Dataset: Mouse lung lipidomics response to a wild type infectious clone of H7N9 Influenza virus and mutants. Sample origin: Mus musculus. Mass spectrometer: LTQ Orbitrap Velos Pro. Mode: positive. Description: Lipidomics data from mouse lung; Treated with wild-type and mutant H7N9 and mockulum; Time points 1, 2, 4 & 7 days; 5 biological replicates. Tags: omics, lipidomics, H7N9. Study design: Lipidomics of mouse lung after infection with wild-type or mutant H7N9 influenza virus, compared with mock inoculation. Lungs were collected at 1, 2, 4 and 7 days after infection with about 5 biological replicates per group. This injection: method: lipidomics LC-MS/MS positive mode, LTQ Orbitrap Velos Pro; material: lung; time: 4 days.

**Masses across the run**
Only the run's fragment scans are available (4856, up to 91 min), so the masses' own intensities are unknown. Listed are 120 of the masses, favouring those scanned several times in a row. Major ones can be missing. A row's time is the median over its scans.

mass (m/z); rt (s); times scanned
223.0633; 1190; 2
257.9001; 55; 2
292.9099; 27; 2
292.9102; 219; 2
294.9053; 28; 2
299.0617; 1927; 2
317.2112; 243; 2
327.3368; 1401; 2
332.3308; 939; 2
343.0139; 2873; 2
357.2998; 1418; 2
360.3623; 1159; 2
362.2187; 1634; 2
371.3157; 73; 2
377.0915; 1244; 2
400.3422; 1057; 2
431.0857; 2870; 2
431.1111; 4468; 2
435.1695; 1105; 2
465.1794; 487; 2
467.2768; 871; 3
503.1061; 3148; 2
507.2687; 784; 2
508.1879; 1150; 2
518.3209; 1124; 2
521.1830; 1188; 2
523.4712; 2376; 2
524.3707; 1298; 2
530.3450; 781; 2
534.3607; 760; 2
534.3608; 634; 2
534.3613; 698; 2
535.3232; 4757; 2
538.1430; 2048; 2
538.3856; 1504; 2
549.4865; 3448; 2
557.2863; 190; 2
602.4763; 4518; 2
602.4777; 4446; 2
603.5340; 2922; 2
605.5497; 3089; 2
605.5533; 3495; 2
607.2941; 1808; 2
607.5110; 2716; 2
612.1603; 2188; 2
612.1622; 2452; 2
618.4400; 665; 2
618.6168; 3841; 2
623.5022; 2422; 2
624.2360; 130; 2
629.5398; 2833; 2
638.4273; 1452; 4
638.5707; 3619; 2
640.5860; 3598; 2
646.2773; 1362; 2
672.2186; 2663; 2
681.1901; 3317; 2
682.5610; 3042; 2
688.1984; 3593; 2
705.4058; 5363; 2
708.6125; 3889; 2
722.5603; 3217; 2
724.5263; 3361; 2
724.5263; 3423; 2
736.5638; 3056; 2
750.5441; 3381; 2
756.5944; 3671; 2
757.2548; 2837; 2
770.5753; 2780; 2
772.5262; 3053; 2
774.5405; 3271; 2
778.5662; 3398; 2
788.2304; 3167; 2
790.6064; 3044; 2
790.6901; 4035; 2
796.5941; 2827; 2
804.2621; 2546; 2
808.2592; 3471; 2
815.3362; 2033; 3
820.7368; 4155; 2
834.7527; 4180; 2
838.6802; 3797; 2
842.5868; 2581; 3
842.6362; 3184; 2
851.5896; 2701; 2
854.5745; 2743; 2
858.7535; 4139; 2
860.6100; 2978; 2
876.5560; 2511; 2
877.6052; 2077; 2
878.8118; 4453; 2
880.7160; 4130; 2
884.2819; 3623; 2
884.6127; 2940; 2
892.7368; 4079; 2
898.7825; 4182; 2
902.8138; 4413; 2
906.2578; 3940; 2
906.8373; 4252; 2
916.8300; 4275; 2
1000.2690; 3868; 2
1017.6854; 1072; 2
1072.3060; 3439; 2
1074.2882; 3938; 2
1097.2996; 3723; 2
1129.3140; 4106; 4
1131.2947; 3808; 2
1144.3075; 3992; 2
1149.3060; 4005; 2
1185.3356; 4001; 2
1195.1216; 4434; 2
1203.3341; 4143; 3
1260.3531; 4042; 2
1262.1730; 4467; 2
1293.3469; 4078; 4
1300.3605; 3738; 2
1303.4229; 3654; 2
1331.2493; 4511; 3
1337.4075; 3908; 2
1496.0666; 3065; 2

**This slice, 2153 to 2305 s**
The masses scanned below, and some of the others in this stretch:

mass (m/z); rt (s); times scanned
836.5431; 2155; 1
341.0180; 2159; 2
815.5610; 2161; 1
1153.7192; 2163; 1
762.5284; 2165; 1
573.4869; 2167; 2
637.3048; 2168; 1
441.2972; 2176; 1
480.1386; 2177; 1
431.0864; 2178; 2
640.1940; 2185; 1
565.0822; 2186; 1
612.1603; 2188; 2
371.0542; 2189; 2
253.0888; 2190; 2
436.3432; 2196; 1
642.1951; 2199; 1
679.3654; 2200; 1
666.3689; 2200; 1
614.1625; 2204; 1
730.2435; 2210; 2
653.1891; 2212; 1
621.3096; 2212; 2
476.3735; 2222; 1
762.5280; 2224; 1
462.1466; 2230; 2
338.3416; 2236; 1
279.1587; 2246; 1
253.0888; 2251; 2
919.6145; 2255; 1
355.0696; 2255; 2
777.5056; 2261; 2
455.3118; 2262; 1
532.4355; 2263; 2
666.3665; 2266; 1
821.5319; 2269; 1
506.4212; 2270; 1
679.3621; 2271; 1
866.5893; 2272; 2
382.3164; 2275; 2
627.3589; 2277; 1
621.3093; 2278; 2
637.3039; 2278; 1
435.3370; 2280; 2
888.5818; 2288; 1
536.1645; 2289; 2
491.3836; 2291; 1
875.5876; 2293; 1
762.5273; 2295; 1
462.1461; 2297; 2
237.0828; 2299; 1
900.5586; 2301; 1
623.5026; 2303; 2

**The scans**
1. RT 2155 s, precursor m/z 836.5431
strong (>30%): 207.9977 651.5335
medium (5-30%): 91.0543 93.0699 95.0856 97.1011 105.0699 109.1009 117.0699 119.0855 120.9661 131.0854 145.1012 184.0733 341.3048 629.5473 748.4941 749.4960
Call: [M+H]+ of PS 40:6, C46H78NO10P (rule-based lipid annotation).
Peaks: m/z 748.4941 C42H71NO8P+; m/z 341.3048 C21H41O3+; m/z 145.1012 C11H13+; m/z 131.0854 C10H11+; m/z 119.0855 C9H11+; m/z 117.0699 C9H9+; m/z 109.1009 C8H13+; m/z 105.0699 C8H9+; m/z 97.1011 C7H13+; m/z 95.0856 C7H11+; m/z 93.0699 C7H9+; m/z 91.0543 C7H7+

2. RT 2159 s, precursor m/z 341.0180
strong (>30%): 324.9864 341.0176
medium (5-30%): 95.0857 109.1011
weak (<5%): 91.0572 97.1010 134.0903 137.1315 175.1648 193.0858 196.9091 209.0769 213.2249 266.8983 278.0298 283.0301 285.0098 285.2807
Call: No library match. Ranked ion formulas (unconfirmed): C14H14ClN2O2S2+, score 0.08. Fragments with one fitting formula: 109.1011 C8H13+, 95.0857 C7H11+.

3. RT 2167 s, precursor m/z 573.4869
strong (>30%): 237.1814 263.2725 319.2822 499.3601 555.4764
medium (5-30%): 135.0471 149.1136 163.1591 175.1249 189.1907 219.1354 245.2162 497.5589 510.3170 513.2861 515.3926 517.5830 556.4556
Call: Tentative composition C37H65O4+.

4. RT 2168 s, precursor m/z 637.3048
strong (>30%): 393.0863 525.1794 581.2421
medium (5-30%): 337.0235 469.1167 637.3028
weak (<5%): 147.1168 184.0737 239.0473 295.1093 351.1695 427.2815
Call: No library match. Ranked ion formulas (unconfirmed): C28H46N4NaO11+, score 0.09. Precursor loses C4H8 to 581.2421.

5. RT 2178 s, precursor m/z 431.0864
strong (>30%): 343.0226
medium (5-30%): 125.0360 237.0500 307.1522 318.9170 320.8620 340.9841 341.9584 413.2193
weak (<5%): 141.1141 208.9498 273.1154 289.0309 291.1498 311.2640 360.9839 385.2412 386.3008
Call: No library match. Ranked ion formulas (unconfirmed): C15H19N4O9S+, score 0.23.

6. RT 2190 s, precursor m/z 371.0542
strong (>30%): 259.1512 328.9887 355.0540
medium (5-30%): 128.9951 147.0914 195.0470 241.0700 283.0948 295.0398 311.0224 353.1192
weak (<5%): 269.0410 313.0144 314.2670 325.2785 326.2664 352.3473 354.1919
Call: Reads as metal adduct ion. A better scan would help confirm this.

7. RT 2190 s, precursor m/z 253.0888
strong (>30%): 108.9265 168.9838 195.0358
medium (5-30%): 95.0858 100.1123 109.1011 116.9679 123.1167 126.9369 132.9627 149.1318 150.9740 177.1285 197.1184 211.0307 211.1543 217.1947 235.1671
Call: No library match. Formula: undetermined. Fragments with one fitting formula: 149.1318 C11H17+, 123.1167 C9H15+, 109.1011 C8H13+, 95.0858 C7H11+.

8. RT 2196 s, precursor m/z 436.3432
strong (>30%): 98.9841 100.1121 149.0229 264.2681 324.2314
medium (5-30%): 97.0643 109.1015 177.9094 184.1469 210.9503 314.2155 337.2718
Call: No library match. Formula: undetermined. Fragments with one fitting formula: 109.1015 C8H13+, 100.1121 C6H14N+.

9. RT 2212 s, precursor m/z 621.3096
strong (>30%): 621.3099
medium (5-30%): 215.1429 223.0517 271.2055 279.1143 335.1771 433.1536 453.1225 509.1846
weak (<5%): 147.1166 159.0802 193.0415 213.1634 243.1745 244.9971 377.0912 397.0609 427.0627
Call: Likely formula C33H50O7P2 ([M+H]+, ion C33H51O7P2+). Class: Benzene and substituted derivatives.
Peaks: m/z 621.3099 C33H51O7P2+ (precursor); m/z 509.1846 C25H35O7P2+; m/z 453.1225 C21H27O7P2+; m/z 433.1536 C19H31O7P2+; m/z 397.0609 C17H19O7P2+; m/z 377.0912 C15H23O7P2+; m/z 335.1771 C19H28O3P+; m/z 279.1143 C15H20O3P+; m/z 271.2055 C19H27O+; m/z 244.9971 C5H11O7P2+; m/z 243.1745 C17H23O+; m/z 223.0517 C11H12O3P+; m/z 215.1429 C15H19O+; m/z 213.1634 C16H21+; m/z 159.0802 C11H11O+; m/z 147.1166 C11H15+

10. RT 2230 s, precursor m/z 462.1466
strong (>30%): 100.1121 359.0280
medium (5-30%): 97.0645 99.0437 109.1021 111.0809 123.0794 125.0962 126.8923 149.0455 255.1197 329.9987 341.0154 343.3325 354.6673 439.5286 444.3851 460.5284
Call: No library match. Formula: undetermined. Fragments with one fitting formula: 125.0962 C8H13O+, 111.0809 C7H11O+, 100.1121 C6H14N+.

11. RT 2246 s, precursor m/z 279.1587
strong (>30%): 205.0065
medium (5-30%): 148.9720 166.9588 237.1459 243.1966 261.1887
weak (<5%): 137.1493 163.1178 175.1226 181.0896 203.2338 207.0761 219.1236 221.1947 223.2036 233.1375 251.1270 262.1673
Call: Tentative composition C16H23O4+. Much of the strong signal is not assigned to this ion.

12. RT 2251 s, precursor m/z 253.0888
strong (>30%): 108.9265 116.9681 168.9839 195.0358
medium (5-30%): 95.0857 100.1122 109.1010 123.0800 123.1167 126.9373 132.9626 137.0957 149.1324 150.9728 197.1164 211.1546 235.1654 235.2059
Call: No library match. Formula: undetermined. Fragments with one fitting formula: 149.1324 C11H17+, 123.1167 C9H15+, 109.1010 C8H13+, 95.0857 C7H11+.

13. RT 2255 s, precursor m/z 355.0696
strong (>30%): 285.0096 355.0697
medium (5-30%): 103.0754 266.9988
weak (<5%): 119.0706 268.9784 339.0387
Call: Reads as siloxane background ion.

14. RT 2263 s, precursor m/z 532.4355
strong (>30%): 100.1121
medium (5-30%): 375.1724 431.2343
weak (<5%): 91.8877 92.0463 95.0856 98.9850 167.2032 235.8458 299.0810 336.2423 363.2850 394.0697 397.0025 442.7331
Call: Tentative composition C33H58NO4+. A better scan would help confirm this.
Peaks: m/z 100.1121 C6H14N+; m/z 95.0856 C7H11+

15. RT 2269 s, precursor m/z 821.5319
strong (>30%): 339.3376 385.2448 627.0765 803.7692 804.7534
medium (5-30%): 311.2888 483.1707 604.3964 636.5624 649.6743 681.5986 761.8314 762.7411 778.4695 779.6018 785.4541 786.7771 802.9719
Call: Tentative composition C46H78O10P+. A better scan would help confirm this. Much of the strong signal is not assigned to this ion.

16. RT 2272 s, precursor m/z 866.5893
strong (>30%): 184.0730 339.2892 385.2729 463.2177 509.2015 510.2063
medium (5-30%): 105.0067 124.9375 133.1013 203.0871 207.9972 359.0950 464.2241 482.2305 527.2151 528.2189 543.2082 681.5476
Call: A weak lead: PS 42:5, C48H84NO10P, [M+H]+.
Peaks: m/z 482.2305 C24H37NO7P+; m/z 339.2892 C21H39O3+; m/z 184.0730 C5H15NO4P+; m/z 133.1013 C10H13+

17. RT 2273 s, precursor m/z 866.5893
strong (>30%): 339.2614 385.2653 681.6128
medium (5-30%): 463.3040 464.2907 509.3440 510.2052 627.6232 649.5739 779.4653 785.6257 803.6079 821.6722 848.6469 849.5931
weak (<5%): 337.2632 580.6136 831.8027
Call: Tentative composition C48H85NO10P+.

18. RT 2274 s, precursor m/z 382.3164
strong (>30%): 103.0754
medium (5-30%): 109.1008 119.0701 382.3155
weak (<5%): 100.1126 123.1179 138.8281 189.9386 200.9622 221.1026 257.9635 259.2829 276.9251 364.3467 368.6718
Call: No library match. Formula: undetermined. Fragments with one fitting formula: 119.0701 C5H11O3+, 109.1008 C8H13+, 103.0754 C5H11O2+.

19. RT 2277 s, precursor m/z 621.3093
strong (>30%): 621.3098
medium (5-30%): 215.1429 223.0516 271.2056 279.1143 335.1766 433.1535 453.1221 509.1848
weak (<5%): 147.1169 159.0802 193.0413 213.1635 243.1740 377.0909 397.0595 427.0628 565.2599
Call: Likely formula C33H50O7P2 ([M+H]+, ion C33H51O7P2+). Class: Benzene and substituted derivatives.
Peaks: m/z 621.3098 C33H51O7P2+ (precursor); m/z 509.1848 C25H35O7P2+; m/z 453.1221 C21H27O7P2+; m/z 433.1535 C19H31O7P2+; m/z 397.0595 C17H19O7P2+; m/z 377.0909 C15H23O7P2+; m/z 335.1766 C19H28O3P+; m/z 279.1143 C15H20O3P+; m/z 271.2056 C19H27O+; m/z 243.1740 C17H23O+; m/z 223.0516 C11H12O3P+; m/z 215.1429 C15H19O+; m/z 213.1635 C16H21+; m/z 159.0802 C11H11O+; m/z 147.1169 C11H15+

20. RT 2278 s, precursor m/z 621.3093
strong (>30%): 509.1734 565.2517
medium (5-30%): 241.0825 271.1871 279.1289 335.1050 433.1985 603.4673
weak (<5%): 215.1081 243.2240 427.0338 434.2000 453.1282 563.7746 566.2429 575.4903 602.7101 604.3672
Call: The ion is C33H51O7P2+. A better scan would help confirm this.

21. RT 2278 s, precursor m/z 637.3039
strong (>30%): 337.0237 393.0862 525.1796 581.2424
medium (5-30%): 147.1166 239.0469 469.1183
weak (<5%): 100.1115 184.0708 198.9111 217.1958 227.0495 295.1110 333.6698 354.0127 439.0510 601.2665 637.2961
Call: Tentative composition C33H51O8P2+.
Peaks: m/z 581.2424 C29H43O8P2+; m/z 525.1796 C25H35O8P2+; m/z 469.1183 C21H27O8P2+; m/z 393.0862 C15H23O8P2+; m/z 337.0237 C11H15O8P2+; m/z 239.0469 C11H12O4P+; m/z 147.1166 C11H15+
Ranked candidates for C33H50O8P2 [M+H]+: 28% CC(C)(C)c1ccc(OP2(=O)OCC3(CO2)COP(=O)(Oc2ccc(C(C)(C)C)cc2C(C)(C)C)OC3)c(C(C)(C)C)c1; 72% other

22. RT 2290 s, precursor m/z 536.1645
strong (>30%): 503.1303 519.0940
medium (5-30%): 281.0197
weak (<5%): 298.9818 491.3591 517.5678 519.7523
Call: Reads as siloxane background ion. A better scan would help confirm this.

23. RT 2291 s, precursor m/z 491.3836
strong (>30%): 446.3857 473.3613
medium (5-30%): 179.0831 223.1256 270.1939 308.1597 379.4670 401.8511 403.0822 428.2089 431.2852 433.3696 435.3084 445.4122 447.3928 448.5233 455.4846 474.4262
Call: Tentative composition C29H51N2O4+. Much of the strong signal is not assigned to this ion.

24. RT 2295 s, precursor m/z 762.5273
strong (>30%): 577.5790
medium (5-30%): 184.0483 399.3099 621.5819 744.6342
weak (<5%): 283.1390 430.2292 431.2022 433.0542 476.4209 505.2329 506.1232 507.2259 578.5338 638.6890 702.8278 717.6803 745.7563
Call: Tentative composition C40H77NO10P+. This ion alone may not settle the call.
Peaks: m/z 399.3099 C23H43O5+

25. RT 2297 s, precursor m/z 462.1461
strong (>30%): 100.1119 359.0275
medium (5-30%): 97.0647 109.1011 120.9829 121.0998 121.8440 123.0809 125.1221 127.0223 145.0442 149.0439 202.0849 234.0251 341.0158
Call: Reads as siloxane background ion.

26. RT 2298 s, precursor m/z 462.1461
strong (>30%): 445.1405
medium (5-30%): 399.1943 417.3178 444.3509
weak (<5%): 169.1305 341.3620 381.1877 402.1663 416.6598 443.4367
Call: Reads as siloxane background ion. A better scan would help confirm this.

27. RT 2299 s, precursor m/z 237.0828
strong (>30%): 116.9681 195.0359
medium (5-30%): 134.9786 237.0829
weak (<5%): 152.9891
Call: Reads as inorganic or metal-containing ion.

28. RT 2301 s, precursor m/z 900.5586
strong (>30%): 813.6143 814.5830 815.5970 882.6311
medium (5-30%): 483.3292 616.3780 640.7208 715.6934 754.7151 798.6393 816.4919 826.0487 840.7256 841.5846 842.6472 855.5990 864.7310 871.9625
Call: Tentative composition C47H83NO13P+. This ion alone may not settle the call. Much of the strong signal is not assigned to this ion.

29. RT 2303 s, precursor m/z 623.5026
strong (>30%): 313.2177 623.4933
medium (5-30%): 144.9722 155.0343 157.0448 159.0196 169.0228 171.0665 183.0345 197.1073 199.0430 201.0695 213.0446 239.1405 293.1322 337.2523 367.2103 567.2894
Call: Likely formula C41H68O5 ([M+H-H2O]+, ion C41H67O4+). Class: Glycerolipids. A better scan would help confirm this.
Peaks: m/z 337.2523 C24H33O+; m/z 313.2177 C21H29O2+; m/z 201.0695 C16H9+; m/z 155.0343 C7H7O4+

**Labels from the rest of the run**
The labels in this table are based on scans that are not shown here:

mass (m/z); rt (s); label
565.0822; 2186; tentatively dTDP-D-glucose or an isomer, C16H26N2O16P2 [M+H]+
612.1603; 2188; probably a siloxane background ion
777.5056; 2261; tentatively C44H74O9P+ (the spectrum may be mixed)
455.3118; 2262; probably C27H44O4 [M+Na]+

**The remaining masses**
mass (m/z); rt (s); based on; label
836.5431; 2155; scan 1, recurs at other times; PS 40:6, C46H78NO10P [M+H]+ (perhaps background, or a peak's tail)
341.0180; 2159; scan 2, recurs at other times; unassigned (perhaps background, or a peak's tail)
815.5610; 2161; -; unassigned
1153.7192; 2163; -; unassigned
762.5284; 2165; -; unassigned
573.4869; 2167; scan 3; tentatively C37H65O4+
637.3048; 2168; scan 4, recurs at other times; unassigned (perhaps background, or a peak's tail)
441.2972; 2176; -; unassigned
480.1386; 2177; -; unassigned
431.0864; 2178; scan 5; unassigned
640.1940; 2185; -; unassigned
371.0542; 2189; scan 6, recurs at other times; probably a metal adduct ion (perhaps background, or a peak's tail)
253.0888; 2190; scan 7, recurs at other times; unassigned (perhaps background, or a peak's tail)
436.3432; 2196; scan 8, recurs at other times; unassigned (perhaps background, or a peak's tail)
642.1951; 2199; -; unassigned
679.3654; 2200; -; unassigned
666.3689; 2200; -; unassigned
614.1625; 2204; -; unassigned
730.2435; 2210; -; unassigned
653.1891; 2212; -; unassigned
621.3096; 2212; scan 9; probably C33H50O7P2 [M+H]+
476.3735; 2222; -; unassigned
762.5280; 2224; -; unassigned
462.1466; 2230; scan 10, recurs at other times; unassigned (perhaps background, or a peak's tail)
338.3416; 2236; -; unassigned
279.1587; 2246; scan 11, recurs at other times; tentatively C16H23O4+ (the spectrum may be mixed) (perhaps background, or a peak's tail)
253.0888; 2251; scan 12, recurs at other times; unassigned (perhaps background, or a peak's tail)
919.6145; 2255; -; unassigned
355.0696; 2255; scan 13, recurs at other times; probably a siloxane background ion (perhaps background, or a peak's tail)
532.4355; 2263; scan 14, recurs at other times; tentatively C33H58NO4+ (perhaps background, or a peak's tail)
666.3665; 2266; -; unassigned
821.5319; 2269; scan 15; tentatively C46H78O10P+ (the spectrum may be mixed)
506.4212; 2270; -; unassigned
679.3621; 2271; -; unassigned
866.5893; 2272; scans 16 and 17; tentatively PS 42:5, C48H84NO10P [M+H]+
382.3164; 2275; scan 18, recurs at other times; unassigned (perhaps background, or a peak's tail)
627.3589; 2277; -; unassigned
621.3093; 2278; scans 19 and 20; probably C33H50O7P2 [M+H]+
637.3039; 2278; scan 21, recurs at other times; tentatively C33H51O8P2+ (perhaps background, or a peak's tail)
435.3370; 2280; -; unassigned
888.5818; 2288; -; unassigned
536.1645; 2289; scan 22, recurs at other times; probably a siloxane background ion (perhaps background, or a peak's tail)
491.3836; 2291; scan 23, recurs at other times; tentatively C29H51N2O4+ (the spectrum may be mixed) (perhaps background, or a peak's tail)
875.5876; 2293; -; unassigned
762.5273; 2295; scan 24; tentatively C40H77NO10P+
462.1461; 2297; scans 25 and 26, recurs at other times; probably a siloxane background ion (perhaps background, or a peak's tail)
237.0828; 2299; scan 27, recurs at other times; probably an inorganic or metal-containing ion (perhaps background, or a peak's tail)
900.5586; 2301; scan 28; tentatively C47H83NO13P+ (the spectrum may be mixed)
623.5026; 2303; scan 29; probably C41H68O5 [M+H-H2O]+